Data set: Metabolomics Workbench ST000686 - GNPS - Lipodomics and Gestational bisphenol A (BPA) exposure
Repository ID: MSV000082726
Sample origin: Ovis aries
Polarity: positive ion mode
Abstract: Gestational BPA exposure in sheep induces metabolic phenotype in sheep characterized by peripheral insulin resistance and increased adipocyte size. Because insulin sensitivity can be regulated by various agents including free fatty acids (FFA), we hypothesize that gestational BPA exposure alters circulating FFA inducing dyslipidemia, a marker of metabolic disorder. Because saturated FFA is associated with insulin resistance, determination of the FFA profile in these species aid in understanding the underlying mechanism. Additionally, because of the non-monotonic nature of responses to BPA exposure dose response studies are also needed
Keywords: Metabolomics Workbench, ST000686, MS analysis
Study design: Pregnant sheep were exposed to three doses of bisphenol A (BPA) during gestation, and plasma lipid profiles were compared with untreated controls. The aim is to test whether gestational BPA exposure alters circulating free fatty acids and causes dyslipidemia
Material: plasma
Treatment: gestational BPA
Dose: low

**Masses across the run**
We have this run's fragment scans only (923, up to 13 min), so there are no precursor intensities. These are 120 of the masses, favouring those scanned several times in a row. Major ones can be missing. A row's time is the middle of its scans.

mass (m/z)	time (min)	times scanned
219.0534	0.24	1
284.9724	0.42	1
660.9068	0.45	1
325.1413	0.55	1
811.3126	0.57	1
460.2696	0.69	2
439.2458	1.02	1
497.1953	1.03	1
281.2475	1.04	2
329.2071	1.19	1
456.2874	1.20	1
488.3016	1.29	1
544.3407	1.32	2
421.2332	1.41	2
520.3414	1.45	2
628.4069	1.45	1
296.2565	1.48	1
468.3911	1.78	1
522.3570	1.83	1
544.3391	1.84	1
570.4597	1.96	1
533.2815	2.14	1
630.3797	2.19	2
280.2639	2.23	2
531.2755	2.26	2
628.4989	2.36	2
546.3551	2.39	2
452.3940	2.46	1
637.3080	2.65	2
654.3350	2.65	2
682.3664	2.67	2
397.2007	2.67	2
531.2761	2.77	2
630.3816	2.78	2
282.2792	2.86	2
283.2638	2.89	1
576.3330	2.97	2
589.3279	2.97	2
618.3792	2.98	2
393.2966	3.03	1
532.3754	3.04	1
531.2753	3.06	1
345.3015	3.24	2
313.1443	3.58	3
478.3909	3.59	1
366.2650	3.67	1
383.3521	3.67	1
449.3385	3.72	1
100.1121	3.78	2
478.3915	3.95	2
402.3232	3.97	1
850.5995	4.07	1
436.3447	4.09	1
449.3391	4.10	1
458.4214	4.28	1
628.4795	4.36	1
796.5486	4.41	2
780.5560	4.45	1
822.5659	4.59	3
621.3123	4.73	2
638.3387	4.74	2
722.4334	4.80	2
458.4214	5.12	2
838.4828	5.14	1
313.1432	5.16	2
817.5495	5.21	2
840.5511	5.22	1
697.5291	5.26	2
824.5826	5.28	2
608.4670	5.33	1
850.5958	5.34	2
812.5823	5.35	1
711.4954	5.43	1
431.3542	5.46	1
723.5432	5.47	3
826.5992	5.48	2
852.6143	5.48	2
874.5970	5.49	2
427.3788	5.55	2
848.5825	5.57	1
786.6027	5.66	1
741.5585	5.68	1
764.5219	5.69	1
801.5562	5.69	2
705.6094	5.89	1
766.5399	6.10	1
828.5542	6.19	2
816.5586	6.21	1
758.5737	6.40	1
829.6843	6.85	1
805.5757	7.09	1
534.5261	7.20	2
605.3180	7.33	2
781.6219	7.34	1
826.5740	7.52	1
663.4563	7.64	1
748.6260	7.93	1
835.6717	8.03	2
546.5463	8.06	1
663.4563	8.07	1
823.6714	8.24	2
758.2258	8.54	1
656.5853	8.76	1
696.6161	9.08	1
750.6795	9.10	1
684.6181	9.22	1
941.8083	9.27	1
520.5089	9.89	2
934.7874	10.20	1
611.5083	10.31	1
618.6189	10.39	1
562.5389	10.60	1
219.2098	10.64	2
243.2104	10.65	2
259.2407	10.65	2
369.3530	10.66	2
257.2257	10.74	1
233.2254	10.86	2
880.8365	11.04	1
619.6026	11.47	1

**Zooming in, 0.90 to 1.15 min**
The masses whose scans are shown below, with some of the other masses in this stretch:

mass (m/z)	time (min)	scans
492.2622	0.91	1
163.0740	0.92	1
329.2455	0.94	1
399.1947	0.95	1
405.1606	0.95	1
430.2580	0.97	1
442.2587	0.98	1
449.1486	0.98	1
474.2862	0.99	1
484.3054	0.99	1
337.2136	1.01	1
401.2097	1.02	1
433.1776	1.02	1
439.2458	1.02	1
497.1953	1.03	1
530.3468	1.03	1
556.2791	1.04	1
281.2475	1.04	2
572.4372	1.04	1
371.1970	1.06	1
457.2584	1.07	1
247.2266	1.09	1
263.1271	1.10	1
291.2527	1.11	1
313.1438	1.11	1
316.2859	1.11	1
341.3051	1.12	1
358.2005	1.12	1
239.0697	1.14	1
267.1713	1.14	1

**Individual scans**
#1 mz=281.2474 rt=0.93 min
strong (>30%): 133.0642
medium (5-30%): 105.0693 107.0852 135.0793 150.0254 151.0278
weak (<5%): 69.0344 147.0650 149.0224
Ion formula probably C18H33O2+. Another ion of the same compound would help confirm this.

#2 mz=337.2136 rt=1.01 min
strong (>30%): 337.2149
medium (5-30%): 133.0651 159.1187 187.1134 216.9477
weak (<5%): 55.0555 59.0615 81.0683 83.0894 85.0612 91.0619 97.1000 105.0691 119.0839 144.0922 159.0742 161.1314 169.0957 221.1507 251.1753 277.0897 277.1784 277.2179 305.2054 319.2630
Fragments with one fitting formula: 97.1000 C7H13+, 59.0615 C2H7N2+, 55.0555 C4H7+.

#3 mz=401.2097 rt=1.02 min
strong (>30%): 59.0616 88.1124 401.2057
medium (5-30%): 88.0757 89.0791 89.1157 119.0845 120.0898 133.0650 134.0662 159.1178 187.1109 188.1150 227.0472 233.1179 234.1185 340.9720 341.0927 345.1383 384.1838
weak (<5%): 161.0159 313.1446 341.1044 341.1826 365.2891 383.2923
Ion formula probably C22H29N2O5+. Another ion of the same compound would help confirm this. (p = 0.52).
Peak formulas, by exact mass: m/z 59.0616 C2H7N2+; m/z 88.0757 C4H10NO+; m/z 88.1124 C5H14N+; m/z 119.0845 C9H11+; m/z 133.0650 C9H9O+; m/z 159.1178 C12H15+; m/z 187.1109 C13H15O+; m/z 233.1179 C14H17O3+; m/z 401.2057 C22H29N2O5+ (precursor)

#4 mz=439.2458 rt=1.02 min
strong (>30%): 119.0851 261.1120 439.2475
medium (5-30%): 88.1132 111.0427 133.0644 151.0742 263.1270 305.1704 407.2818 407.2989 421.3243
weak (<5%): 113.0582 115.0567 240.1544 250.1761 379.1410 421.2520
Ion formula probably C27H35O5+. (p = 0.57).
Peak formulas, by exact mass: m/z 111.0427 C6H7O2+; m/z 119.0851 C9H11+; m/z 133.0644 C9H9O+; m/z 151.0742 C9H11O2+; m/z 261.1120 C15H17O4+; m/z 263.1270 C15H19O4+; m/z 439.2475 C27H35O5+ (precursor)

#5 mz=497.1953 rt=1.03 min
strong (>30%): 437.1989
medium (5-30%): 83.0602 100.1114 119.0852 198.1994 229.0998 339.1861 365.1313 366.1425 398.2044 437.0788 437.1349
Fragments with one fitting formula: 119.0852 C9H11+, 100.1114 C6H14N+, 83.0602 C4H7N2+.

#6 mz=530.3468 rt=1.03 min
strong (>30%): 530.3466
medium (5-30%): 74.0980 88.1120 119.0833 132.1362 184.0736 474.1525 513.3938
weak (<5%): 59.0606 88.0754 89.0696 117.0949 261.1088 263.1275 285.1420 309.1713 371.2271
Fragments with one fitting formula: 89.0696 C3H9N2O+, 88.1120 C5H14N+, 88.0754 C4H10NO+, 59.0606 C2H7N2+.

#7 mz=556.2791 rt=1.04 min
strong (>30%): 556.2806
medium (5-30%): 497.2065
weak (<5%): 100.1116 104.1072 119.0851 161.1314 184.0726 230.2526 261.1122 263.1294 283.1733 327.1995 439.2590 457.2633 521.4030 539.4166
Fragments with one fitting formula: 104.1072 C5H14NO+, 100.1116 C6H14N+. Possible markers: 104.1072 (choline).

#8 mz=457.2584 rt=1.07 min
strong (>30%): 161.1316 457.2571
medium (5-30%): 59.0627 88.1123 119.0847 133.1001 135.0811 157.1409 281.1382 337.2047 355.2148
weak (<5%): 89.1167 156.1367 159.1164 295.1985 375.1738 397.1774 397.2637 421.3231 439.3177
Ion formula probably C27H37O6+. Another ion of the same compound would help confirm this. (p = 0.85).
Peak formulas, by exact mass: m/z 119.0847 C9H11+; m/z 133.1001 C10H13+; m/z 135.0811 C9H11O+; m/z 159.1164 C12H15+; m/z 161.1316 C12H17+; m/z 281.1382 C15H21O5+; m/z 457.2571 C27H37O6+ (precursor)

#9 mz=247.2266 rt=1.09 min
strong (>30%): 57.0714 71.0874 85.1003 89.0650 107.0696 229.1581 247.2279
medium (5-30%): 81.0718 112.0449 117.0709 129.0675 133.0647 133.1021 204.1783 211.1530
Ion formula probably C14H31O3+. A better scan would help confirm this.

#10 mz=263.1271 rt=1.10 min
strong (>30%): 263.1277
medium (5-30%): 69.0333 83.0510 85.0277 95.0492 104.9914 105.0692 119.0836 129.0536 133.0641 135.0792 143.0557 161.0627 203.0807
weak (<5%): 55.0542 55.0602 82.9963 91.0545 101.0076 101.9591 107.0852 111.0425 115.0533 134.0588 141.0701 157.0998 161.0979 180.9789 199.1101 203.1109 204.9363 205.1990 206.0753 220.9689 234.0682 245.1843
Ion formula probably C15H19O4+. A better scan would help confirm this.

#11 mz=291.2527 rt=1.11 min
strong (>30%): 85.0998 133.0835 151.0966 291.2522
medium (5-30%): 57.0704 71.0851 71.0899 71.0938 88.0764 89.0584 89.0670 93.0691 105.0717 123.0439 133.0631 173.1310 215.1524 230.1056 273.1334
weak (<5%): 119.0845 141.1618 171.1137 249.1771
Ion formula probably C16H35O4+. (p = 0.67).
Peak formulas, by exact mass: m/z 57.0704 C4H9+; m/z 71.0851 C5H11+; m/z 85.0998 C6H13+; m/z 93.0691 C7H9+; m/z 119.0845 C9H11+; m/z 151.0966 C6H15O4+; m/z 291.2522 C16H35O4+ (precursor)

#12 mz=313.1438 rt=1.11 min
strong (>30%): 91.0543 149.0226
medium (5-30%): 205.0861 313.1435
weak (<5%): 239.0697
[M+H]+ of C19H20O4; probably Benzyl butyl phthalate, CCCCOC(=O)c1ccccc1C(=O)OCc1ccccc1 or a near isomer. (p = 0.90).
Peak formulas, by exact mass: m/z 91.0543 C7H7+; m/z 149.0226 C8H5O3+; m/z 205.0861 C12H13O3+; m/z 313.1435 C19H21O4+ (precursor)

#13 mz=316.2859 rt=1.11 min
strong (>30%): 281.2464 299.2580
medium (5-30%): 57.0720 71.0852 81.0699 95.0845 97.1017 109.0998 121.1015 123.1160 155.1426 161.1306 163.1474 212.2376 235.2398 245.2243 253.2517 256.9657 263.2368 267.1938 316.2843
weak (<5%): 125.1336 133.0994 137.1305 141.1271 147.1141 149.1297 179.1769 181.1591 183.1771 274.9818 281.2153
The ion is C18H38NO3+. (p = 1.00).
Peak formulas, by exact mass: m/z 71.0852 C5H11+; m/z 81.0699 C6H9+; m/z 95.0845 C7H11+; m/z 97.1017 C7H13+; m/z 109.0998 C8H13+; m/z 121.1015 C9H13+; m/z 123.1160 C9H15+; m/z 125.1336 C9H17+; m/z 141.1271 C9H17O+; m/z 155.1426 C10H19O+; m/z 163.1474 C12H19+; m/z 212.2376 C14H30N+; m/z 235.2398 C17H31+; m/z 245.2243 C18H29+; m/z 253.2517 C17H33O+ (CH5NO2 lost); m/z 263.2368 C18H31O+ (2 H2O + NH3 lost); m/z 281.2464 C18H33O2+ (H2O + NH3 lost); m/z 299.2580 C18H35O3+ (NH3 lost); m/z 316.2843 C18H38NO3+ (precursor)

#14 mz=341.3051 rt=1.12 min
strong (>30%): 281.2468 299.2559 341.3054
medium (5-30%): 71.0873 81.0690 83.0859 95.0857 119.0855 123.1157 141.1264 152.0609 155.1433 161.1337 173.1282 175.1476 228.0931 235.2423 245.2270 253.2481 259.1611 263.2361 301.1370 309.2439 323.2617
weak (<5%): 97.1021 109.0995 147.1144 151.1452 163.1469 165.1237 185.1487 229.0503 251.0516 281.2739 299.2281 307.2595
Likely formula C21H40O3 ([M+H]+, ion C21H41O3+). (p = 0.72).
Peak formulas, by exact mass: m/z 81.0690 C6H9+; m/z 83.0859 C6H11+; m/z 95.0857 C7H11+; m/z 97.1021 C7H13+; m/z 119.0855 C9H11+; m/z 123.1157 C9H15+; m/z 141.1264 C9H17O+; m/z 155.1433 C10H19O+; m/z 175.1476 C13H19+; m/z 235.2423 C17H31+; m/z 245.2270 C18H29+; m/z 263.2361 C18H31O+; m/z 281.2468 C18H33O2+ (C3H8O lost); m/z 299.2559 C18H35O3+ (C3H6 lost); m/z 341.3054 C21H41O3+ (precursor)

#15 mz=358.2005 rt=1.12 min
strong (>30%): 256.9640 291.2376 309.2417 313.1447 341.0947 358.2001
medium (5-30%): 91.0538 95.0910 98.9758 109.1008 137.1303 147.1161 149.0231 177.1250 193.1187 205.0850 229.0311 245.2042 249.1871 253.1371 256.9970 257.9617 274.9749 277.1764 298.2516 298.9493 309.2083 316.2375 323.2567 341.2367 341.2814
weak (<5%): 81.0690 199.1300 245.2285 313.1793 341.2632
Fragments with one fitting formula: 109.1008 C8H13+, 91.0538 C7H7+. Possible markers: 91.0538 (benzyl or tropylium).

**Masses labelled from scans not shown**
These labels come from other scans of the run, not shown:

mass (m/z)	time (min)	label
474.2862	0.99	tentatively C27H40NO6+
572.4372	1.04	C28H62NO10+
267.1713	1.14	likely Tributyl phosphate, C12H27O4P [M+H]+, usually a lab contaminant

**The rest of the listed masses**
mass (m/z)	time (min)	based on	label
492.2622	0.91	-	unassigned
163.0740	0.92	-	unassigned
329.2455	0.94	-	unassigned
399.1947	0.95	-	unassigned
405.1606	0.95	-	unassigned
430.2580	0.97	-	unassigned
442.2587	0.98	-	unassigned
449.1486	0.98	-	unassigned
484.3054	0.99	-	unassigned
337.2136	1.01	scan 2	unassigned
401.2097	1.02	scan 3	tentatively C22H29N2O5+
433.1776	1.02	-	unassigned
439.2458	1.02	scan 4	tentatively C27H35O5+
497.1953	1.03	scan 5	unassigned
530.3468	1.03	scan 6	unassigned
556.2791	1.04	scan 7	unassigned
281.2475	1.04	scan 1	tentatively C18H33O2+
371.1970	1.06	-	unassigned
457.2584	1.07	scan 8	tentatively C27H37O6+
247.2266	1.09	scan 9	tentatively C14H31O3+
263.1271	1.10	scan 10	tentatively C15H19O4+
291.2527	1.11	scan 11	tentatively C16H35O4+
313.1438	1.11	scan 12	likely Benzyl butyl phthalate or an isomer, C19H20O4 [M+H]+, usually a lab contaminant
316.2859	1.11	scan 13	C18H38NO3+
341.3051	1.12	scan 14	probably C21H40O3 [M+H]+
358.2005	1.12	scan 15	unassigned
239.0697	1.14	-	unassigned